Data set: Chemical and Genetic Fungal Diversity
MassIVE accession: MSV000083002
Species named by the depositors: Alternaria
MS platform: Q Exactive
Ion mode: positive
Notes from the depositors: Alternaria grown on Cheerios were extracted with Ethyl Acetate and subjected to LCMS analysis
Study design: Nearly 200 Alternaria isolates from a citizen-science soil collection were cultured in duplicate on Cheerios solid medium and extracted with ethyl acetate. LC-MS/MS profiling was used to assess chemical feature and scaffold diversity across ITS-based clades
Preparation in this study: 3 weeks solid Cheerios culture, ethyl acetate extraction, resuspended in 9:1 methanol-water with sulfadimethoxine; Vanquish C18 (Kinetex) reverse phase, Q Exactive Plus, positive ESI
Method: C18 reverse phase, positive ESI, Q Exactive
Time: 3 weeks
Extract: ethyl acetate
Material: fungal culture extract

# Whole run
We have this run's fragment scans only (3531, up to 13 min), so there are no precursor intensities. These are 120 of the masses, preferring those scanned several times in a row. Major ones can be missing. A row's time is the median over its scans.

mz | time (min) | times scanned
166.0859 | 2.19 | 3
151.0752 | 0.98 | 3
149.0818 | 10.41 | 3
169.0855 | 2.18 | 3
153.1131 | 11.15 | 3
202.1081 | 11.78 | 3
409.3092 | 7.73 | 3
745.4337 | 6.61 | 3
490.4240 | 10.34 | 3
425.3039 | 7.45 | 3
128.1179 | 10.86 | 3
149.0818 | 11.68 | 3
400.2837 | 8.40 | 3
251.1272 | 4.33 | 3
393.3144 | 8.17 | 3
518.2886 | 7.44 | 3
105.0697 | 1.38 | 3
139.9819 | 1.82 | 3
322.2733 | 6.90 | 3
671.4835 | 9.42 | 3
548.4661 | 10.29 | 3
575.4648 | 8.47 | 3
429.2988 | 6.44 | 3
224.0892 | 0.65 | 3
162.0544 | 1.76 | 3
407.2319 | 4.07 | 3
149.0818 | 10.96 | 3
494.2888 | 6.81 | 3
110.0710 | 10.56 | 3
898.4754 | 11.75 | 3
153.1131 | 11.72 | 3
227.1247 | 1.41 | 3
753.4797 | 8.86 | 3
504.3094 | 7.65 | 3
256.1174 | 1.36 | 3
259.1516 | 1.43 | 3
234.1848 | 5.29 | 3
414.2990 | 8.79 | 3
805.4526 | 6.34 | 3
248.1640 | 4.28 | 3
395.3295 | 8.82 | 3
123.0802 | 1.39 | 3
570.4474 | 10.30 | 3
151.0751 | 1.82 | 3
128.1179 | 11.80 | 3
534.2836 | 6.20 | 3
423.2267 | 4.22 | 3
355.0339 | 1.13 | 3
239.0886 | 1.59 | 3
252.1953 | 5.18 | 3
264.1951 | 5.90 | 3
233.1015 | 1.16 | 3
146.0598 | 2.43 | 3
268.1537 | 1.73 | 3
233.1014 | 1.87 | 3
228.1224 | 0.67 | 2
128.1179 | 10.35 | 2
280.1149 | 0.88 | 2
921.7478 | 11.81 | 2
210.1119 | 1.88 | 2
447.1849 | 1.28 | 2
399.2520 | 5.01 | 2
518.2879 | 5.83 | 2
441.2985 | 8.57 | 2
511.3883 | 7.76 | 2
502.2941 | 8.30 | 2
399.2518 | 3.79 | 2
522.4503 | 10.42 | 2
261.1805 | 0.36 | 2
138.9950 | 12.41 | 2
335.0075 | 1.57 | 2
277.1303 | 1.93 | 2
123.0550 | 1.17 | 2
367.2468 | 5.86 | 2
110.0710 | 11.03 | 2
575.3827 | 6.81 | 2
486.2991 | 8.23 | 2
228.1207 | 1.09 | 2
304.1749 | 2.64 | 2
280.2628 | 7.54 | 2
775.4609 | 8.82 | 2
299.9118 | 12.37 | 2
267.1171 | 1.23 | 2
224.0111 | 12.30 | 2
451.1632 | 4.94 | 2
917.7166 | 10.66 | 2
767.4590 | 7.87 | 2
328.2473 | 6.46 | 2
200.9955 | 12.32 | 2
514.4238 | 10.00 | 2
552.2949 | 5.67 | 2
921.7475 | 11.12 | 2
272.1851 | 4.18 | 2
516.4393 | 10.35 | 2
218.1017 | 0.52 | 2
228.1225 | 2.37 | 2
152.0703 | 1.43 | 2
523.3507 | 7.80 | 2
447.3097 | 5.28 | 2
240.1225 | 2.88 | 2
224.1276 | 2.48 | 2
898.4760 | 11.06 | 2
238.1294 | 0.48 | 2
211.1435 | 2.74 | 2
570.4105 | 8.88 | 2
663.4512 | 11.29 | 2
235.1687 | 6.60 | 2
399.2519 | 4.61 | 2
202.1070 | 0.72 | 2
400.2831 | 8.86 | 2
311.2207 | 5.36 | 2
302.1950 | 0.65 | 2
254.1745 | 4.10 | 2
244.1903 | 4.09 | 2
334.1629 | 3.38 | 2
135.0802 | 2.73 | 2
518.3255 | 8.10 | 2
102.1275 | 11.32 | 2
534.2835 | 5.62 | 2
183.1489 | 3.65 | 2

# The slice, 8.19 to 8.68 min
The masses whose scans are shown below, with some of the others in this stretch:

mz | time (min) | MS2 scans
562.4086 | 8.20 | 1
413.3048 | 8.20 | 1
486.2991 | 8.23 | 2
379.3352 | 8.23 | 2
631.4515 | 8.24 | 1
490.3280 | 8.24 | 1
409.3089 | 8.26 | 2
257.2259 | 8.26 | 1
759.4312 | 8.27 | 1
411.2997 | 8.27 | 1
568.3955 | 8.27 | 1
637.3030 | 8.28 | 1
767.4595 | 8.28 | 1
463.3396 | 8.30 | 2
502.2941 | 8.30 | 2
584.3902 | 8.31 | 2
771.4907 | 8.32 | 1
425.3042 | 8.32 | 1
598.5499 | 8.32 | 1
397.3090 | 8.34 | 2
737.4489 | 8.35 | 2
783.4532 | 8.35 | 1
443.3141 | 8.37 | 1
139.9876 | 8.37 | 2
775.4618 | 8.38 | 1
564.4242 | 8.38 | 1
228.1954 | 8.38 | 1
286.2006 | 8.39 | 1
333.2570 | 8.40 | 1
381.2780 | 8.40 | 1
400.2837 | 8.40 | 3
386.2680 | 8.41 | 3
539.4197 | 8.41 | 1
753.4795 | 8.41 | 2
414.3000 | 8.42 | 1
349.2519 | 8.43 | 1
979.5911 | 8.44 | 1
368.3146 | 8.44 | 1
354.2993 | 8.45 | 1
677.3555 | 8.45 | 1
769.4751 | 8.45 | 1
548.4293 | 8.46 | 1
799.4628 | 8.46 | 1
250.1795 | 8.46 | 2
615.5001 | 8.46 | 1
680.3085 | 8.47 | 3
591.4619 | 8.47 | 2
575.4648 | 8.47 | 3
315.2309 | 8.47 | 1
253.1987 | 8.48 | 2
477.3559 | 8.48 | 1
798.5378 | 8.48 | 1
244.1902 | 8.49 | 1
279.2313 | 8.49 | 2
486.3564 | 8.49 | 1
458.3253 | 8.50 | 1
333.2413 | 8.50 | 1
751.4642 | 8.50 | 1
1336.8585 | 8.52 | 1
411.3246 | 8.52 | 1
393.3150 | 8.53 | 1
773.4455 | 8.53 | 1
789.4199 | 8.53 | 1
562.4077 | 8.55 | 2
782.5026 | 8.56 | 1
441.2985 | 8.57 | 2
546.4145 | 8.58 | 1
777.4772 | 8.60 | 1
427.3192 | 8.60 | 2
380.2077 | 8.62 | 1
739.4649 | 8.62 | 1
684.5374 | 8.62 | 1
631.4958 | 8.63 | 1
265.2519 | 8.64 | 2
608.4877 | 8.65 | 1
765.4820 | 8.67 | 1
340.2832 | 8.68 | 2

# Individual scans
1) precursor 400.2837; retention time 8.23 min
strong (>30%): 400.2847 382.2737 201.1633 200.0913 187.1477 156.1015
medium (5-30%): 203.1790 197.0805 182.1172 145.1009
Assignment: Likely formula C25H37NO3 ([M+H]+, ion C25H38NO3+).
Annotated peaks: 145.1009: C11H13+ | 156.1015: C8H14NO2+ | 182.1172: C10H16NO2+ | 187.1477: C14H19+ | 201.1633: C15H21+ | 203.1790: C15H23+ | 382.2737: C25H36NO2+ (H2O lost) | 400.2847: precursor

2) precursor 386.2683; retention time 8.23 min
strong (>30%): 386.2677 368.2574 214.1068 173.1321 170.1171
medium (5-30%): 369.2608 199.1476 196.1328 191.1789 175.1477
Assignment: Likely formula C24H35NO3 ([M+H]+, ion C24H36NO3+).
Annotated peaks: 170.1171: C9H16NO2+ | 173.1321: C13H17+ | 175.1477: C13H19+ | 191.1789: C14H23+ | 196.1328: C11H18NO2+ | 199.1476: C15H19+ | 368.2574: C24H34NO2+ (H2O lost) | 386.2677: precursor

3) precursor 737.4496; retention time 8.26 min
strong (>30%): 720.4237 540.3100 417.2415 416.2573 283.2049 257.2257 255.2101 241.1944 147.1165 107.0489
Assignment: Tentative composition C39H71KO8P+. Another ion of the same compound would help confirm this.
Annotated peaks: 107.0489: C7H7O+ | 147.1165: C11H15+ | 241.1944: C18H25+ | 255.2101: C19H27+ | 257.2257: C19H29+ | 283.2049: C20H27O+

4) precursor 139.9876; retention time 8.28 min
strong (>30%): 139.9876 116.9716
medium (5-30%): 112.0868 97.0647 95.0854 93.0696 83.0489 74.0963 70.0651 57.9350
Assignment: No confident match or formula.

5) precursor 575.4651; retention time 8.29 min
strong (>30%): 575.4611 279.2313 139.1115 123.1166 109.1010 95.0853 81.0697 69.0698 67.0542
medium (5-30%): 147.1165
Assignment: Tentative composition C36H63O5+.
Annotated peaks: 67.0542: C5H7+ | 69.0698: C5H9+ | 81.0697: C6H9+ | 95.0853: C7H11+ | 109.1010: C8H13+ | 123.1166: C9H15+ | 139.1115: C9H15O+ | 147.1165: C11H15+ | 279.2313: C18H31O2+ | 575.4611: precursor

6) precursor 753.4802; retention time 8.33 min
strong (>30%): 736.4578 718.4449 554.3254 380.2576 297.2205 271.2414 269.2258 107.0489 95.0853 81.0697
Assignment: Candidate ion formulas, none certain: C47H65N2O6+, score 0.10. Mass differences fit H2O + NH3 to 718.4449. By mass alone: 107.0489 C7H7O+, 95.0853 C7H11+, 81.0697 C6H9+.

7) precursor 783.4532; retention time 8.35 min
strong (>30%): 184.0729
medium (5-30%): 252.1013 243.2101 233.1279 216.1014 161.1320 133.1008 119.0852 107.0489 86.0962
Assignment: By mass alone: 161.1320 C12H17+, 133.1008 C10H13+, 119.0852 C9H11+, 107.0489 C7H7O+, 86.0962 C5H12N+.

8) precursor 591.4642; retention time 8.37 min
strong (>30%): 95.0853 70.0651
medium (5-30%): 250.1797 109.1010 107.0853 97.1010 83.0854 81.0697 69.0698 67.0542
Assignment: By mass alone: 109.1010 C8H13+, 107.0853 C8H11+, 97.1010 C7H13+, 95.0853 C7H11+, 83.0854 C6H11+, 81.0697 C6H9+, 70.0651 C4H8N+, 69.0698 C5H9+, 67.0542 C5H7+. Often a marker: 70.0651 (proline immonium); isomers are possible.

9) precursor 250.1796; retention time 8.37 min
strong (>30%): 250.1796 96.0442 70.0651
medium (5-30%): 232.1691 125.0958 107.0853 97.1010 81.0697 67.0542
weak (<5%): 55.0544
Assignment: Ion formula C15H24NO2+; adduct and structure open. Likely class: Organooxygen compounds.
Annotated peaks: 55.0544: C4H7+ | 67.0542: C5H7+ | 70.0651: C4H8N+ | 81.0697: C6H9+ | 96.0442: C5H6NO+ | 97.1010: C7H13+ | 107.0853: C8H11+ | 125.0958: C8H13O+ | 232.1691: C15H22NO+ (H2O lost) | 250.1796: precursor

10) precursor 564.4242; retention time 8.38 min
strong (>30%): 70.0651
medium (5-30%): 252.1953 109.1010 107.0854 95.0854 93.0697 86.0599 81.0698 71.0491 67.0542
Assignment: Ion formula C33H58NO6+; adduct and structure open.
Annotated peaks: 67.0542: C5H7+ | 70.0651: C4H8N+ | 71.0491: C4H7O+ | 81.0698: C6H9+ | 86.0599: C4H8NO+ | 93.0697: C7H9+ | 95.0854: C7H11+ | 107.0854: C8H11+ | 109.1010: C8H13+ | 252.1953: C15H26NO2+

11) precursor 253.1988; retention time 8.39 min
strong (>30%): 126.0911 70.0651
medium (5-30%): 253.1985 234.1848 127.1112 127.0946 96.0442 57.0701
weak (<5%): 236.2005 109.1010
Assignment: Ion formula C15H26NO2+; adduct and structure open. What was isolated is the M+1 isotope of that ion.

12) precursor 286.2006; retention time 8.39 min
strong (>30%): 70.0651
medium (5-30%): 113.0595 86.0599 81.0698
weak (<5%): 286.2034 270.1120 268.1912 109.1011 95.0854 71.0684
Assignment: Ion formula C15H28NO4+; adduct and structure open.
Annotated peaks: 70.0651: C4H8N+ | 81.0698: C6H9+ | 86.0599: C4H8NO+ | 95.0854: C7H11+ | 109.1011: C8H13+ | 113.0595: C6H9O2+ | 286.2034: precursor

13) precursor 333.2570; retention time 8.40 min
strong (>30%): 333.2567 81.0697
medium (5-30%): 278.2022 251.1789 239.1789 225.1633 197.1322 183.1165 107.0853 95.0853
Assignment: Tentative composition C25H33+.
Annotated peaks: 81.0697: C6H9+ | 95.0853: C7H11+ | 107.0853: C8H11+ | 183.1165: C14H15+ | 197.1322: C15H17+ | 225.1633: C17H21+ | 239.1789: C18H23+ (C7H10 lost) | 251.1789: C19H23+ (C6H10 lost) | 278.2022: C21H26+• | 333.2567: precursor

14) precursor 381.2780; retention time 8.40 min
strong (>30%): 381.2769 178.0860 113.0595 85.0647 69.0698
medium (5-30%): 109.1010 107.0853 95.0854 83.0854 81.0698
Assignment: Tentative composition C26H37O2+.
Annotated peaks: 69.0698: C5H9+ | 81.0698: C6H9+ | 83.0854: C6H11+ | 85.0647: C5H9O+ | 95.0854: C7H11+ | 107.0853: C8H11+ | 109.1010: C8H13+ | 113.0595: C6H9O2+ | 381.2769: precursor

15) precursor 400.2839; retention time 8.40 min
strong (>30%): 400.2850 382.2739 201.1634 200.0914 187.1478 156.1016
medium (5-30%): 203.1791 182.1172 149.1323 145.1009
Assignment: Likely formula C25H37NO3 ([M+H]+, ion C25H38NO3+).
Annotated peaks: 145.1009: C11H13+ | 149.1323: C11H17+ | 156.1016: C8H14NO2+ | 182.1172: C10H16NO2+ | 187.1478: C14H19+ | 201.1634: C15H21+ | 203.1791: C15H23+ | 382.2739: C25H36NO2+ (H2O lost) | 400.2850: precursor
Candidates for C25H37NO3 [M+H]+, with the chance of each: CC=C(C)C1C(C)=CC2CCCC(C)C2C1C(=O)C1=C(O)C(C(C)C)N(C)C1=O (42%) | CC=C(C)C1C(C)=CC2CCCC(C)C2C1C(O)=C1C(=O)NC(C(C)CC)C1=O (in silico) (4%) | not listed (54%)

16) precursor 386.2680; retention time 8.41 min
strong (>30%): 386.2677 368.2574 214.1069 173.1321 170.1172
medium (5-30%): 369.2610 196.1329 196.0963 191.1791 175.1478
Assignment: Likely formula C24H35NO3 ([M+H]+, ion C24H36NO3+).
Annotated peaks: 170.1172: C9H16NO2+ | 173.1321: C13H17+ | 175.1478: C13H19+ | 191.1791: C14H23+ | 196.0963: C10H14NO3+ | 196.1329: C11H18NO2+ | 368.2574: C24H34NO2+ (H2O lost) | 386.2677: precursor

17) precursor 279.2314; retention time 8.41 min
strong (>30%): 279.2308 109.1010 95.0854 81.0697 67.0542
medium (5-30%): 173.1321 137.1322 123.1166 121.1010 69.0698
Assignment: Ion formula C18H31O2+; adduct and structure open.
Annotated peaks: 67.0542: C5H7+ | 69.0698: C5H9+ | 81.0697: C6H9+ | 95.0854: C7H11+ | 109.1010: C8H13+ | 121.1010: C9H13+ | 123.1166: C9H15+ | 137.1322: C10H17+ | 279.2308: precursor

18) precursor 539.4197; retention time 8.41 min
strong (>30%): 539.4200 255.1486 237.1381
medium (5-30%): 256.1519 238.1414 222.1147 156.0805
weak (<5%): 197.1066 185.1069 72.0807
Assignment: Candidate ion formulas, none certain: C34H55N2O3+, score 0.57. The first would be C34H54N2O3 as [M+H]+. Under C34H55N2O3+: fragment formulas: 255.1486 C16H19N2O+, 237.1381 C16H17N2+, 156.0805 C11H10N+.

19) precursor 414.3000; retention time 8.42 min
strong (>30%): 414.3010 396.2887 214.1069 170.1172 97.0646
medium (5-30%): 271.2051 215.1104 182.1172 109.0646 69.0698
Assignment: Likely formula C26H39NO3 ([M+H]+, ion C26H40NO3+).
Annotated peaks: 69.0698: C5H9+ | 97.0646: C6H9O+ | 109.0646: C7H9O+ | 170.1172: C9H16NO2+ | 182.1172: C10H16NO2+ | 271.2051: C19H27O+ | 396.2887: C26H38NO2+ (H2O lost) | 414.3010: precursor
Candidates for C26H39NO3 [M+H]+, with the chance of each: CC=C(C)C1C=CC2CC(C)CC(C)C2C1C(O)=C1C(=O)C(C(C)CC)N(C)C1=O (28%) | Trichobotrysin E, CC=C(C)C1C(C)=CC2CCCC(C)C2C1C(O)=C1C(=O)C(C(C)CC)N(C)C1=O (17%) | not listed (55%)

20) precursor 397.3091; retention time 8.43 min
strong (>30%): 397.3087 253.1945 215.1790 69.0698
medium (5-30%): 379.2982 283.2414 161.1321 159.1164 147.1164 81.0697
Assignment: Ion formula C27H41O2+; adduct and structure open.
Annotated peaks: 69.0698: C5H9+ | 81.0697: C6H9+ | 147.1164: C11H15+ | 159.1164: C12H15+ | 161.1321: C12H17+ | 215.1790: C16H23+ | 253.1945: C19H25+ | 283.2414: C21H31+ | 379.2982: C27H39O+ (H2O lost) | 397.3087: precursor

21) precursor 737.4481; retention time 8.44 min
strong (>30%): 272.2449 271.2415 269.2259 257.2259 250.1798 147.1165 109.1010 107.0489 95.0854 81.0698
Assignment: By mass alone: 147.1165 C11H15+, 109.1010 C8H13+, 107.0489 C7H7O+, 95.0854 C7H11+, 81.0698 C6H9+.

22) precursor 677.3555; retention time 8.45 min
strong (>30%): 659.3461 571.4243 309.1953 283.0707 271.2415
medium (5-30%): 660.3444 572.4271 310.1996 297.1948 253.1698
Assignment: Mass differences fit H2O to 659.3461.

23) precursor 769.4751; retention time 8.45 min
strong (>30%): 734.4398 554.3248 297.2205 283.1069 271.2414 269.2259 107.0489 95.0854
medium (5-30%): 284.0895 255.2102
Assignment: Tentative composition C43H71NaO8P+. Another ion of the same compound would help confirm this.
Annotated peaks: 95.0854: C7H11+ | 107.0489: C7H7O+ | 255.2102: C19H27+ | 269.2259: C20H29+ | 271.2414: C20H31+ | 283.1069: C12H21NaO4P+ | 297.2205: C21H29O+

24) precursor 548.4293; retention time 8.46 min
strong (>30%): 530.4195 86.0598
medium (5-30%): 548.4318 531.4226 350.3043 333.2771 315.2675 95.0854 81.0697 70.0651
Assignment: Ion formula C33H58NO5+; adduct and structure open.
Annotated peaks: 70.0651: C4H8N+ | 81.0697: C6H9+ | 86.0598: C4H8NO+ | 95.0854: C7H11+ | 315.2675: C22H35O+ | 333.2771: C22H37O2+ | 350.3043: C22H40NO2+ | 530.4195: C33H56NO4+ (H2O lost) | 548.4318: precursor

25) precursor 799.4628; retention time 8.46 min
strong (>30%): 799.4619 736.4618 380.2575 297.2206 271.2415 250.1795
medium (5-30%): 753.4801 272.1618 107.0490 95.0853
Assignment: By mass alone: 107.0490 C7H7O+, 95.0853 C7H11+.

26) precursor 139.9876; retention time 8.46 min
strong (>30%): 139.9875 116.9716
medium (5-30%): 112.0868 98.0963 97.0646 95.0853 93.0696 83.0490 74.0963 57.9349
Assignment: No annotation.

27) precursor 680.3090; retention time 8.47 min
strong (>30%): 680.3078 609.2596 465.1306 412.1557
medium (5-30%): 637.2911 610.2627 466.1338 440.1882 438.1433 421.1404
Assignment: Unassigned.

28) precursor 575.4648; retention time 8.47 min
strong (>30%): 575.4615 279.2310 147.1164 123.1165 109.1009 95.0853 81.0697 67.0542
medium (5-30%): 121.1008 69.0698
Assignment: Tentative composition C36H63O5+.
Annotated peaks: 67.0542: C5H7+ | 69.0698: C5H9+ | 81.0697: C6H9+ | 95.0853: C7H11+ | 109.1009: C8H13+ | 121.1008: C9H13+ | 123.1165: C9H15+ | 147.1164: C11H15+ | 279.2310: C18H31O2+ | 575.4615: precursor

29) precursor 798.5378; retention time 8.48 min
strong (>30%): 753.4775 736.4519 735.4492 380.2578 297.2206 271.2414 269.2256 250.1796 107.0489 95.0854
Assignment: By mass alone: 107.0489 C7H7O+, 95.0854 C7H11+.

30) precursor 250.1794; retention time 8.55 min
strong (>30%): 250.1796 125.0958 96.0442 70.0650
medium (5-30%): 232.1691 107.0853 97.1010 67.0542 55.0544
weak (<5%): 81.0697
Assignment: Ion formula C15H24NO2+; adduct and structure open.
Annotated peaks: 55.0544: C4H7+ | 67.0542: C5H7+ | 70.0650: C4H8N+ | 81.0697: C6H9+ | 96.0442: C5H6NO+ | 97.1010: C7H13+ | 107.0853: C8H11+ | 125.0958: C8H13O+ | 232.1691: C15H22NO+ (H2O lost) | 250.1796: precursor

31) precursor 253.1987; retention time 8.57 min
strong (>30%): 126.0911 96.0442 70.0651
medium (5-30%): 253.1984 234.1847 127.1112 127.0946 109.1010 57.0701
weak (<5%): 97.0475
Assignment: Ion formula C15H26NO2+; adduct and structure open. What was isolated is the M+1 isotope of that ion.

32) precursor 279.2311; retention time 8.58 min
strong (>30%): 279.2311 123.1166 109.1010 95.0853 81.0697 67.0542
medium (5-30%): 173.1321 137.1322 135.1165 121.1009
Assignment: Ion formula C18H31O2+; adduct and structure open.
Annotated peaks: 67.0542: C5H7+ | 81.0697: C6H9+ | 95.0853: C7H11+ | 109.1010: C8H13+ | 121.1009: C9H13+ | 123.1166: C9H15+ | 135.1165: C10H15+ | 137.1322: C10H17+ | 279.2311: precursor

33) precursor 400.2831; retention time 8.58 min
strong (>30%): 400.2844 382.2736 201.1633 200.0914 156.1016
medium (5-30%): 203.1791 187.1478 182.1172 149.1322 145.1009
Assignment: Likely formula C25H37NO3 ([M+H]+, ion C25H38NO3+).
Annotated peaks: 145.1009: C11H13+ | 149.1322: C11H17+ | 156.1016: C8H14NO2+ | 182.1172: C10H16NO2+ | 187.1478: C14H19+ | 201.1633: C15H21+ | 203.1791: C15H23+ | 382.2736: C25H36NO2+ (H2O lost) | 400.2844: precursor
Candidates for C25H37NO3 [M+H]+, with the chance of each: CC=C(C)C1C(C)=CC2CCCC(C)C2C1C(=O)C1=C(O)C(C(C)C)N(C)C1=O (42%) | CC=C(C)C1C(C)=CC2CCCC(C)C2C1C(O)=C1C(=O)NC(C(C)CC)C1=O (in silico) (4%) | not listed (54%)

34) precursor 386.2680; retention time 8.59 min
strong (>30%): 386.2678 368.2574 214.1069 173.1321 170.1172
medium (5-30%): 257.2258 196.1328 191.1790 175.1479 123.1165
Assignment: Likely formula C24H35NO3 ([M+H]+, ion C24H36NO3+).
Annotated peaks: 123.1165: C9H15+ | 170.1172: C9H16NO2+ | 173.1321: C13H17+ | 175.1479: C13H19+ | 191.1790: C14H23+ | 196.1328: C11H18NO2+ | 257.2258: C19H29+ | 368.2574: C24H34NO2+ (H2O lost) | 386.2678: precursor

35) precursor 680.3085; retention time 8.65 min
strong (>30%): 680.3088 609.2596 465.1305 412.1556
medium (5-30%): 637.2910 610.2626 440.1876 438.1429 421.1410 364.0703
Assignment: No annotation.

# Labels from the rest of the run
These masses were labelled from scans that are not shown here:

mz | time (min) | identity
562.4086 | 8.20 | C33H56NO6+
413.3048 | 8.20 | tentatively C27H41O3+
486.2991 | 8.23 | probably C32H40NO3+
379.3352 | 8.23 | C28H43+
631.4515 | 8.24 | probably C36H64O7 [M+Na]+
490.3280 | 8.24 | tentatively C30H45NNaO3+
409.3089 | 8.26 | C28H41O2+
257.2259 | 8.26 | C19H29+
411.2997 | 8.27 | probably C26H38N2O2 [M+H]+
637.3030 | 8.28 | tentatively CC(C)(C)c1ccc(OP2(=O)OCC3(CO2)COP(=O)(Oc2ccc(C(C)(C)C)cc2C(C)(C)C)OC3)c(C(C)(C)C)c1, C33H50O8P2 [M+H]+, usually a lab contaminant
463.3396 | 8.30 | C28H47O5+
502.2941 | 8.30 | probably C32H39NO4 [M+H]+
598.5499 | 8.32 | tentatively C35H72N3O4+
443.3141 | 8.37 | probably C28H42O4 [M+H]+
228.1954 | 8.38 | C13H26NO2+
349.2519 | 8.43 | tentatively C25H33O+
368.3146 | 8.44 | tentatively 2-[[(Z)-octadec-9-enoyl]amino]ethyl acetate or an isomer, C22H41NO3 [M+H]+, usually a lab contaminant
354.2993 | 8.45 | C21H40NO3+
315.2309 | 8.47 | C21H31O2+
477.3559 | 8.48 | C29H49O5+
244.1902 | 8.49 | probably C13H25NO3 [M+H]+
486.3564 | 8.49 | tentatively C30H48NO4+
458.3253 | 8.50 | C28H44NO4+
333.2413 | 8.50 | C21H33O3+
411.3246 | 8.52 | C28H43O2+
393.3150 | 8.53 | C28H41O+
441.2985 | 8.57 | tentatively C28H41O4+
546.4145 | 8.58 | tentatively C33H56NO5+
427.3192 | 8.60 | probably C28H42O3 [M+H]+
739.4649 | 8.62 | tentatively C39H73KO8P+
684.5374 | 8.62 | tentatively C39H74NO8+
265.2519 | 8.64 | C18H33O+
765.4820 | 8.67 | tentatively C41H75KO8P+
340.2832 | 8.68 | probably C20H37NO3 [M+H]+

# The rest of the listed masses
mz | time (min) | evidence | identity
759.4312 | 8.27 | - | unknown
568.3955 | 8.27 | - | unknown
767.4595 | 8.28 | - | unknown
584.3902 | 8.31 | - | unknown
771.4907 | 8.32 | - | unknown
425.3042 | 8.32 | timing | probably [M+H-H2O]+ of the molecule that gives 443.3141 (C28H42O4)
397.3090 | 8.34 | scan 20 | C27H41O2+
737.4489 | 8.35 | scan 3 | tentatively C39H71KO8P+
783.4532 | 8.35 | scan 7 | unknown
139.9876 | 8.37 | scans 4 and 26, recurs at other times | unknown (perhaps background, or a peak's tail)
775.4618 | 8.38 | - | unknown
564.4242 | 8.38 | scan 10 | C33H58NO6+
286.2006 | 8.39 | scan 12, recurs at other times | C15H28NO4+ (perhaps background, or a peak's tail)
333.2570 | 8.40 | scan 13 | tentatively C25H33+
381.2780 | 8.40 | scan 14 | tentatively C26H37O2+
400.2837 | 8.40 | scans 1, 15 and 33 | probably C25H37NO3 [M+H]+
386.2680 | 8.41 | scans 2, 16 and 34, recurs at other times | probably C24H35NO3 [M+H]+ (perhaps background, or a peak's tail)
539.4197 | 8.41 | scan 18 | unknown
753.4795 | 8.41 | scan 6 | unknown
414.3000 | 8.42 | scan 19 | probably C26H39NO3 [M+H]+
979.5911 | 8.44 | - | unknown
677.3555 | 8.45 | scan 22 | unknown
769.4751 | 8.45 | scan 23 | tentatively C43H71NaO8P+
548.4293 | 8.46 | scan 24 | C33H58NO5+
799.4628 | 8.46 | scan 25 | unknown
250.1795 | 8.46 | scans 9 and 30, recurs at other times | C15H24NO2+ (perhaps background, or a peak's tail)
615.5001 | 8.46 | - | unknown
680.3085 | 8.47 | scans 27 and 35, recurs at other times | unknown (perhaps background, or a peak's tail)
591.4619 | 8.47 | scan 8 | unknown
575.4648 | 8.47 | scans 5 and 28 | tentatively C36H63O5+
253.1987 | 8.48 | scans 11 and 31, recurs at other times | perhaps an isotope peak of C15H26NO2+ (perhaps background, or a peak's tail)
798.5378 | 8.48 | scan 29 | unknown
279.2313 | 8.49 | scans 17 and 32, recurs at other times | C18H31O2+ (perhaps background, or a peak's tail)
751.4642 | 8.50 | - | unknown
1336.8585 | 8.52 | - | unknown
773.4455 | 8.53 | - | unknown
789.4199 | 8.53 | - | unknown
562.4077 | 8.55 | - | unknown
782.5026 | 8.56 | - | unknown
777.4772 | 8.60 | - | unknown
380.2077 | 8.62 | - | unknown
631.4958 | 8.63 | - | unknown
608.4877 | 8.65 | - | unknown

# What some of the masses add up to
- At 8.37 min, 2 masses probably come from one molecule, C28H42O4: 443.3141 [M+H]+ and 425.3042 [M+H-H2O]+.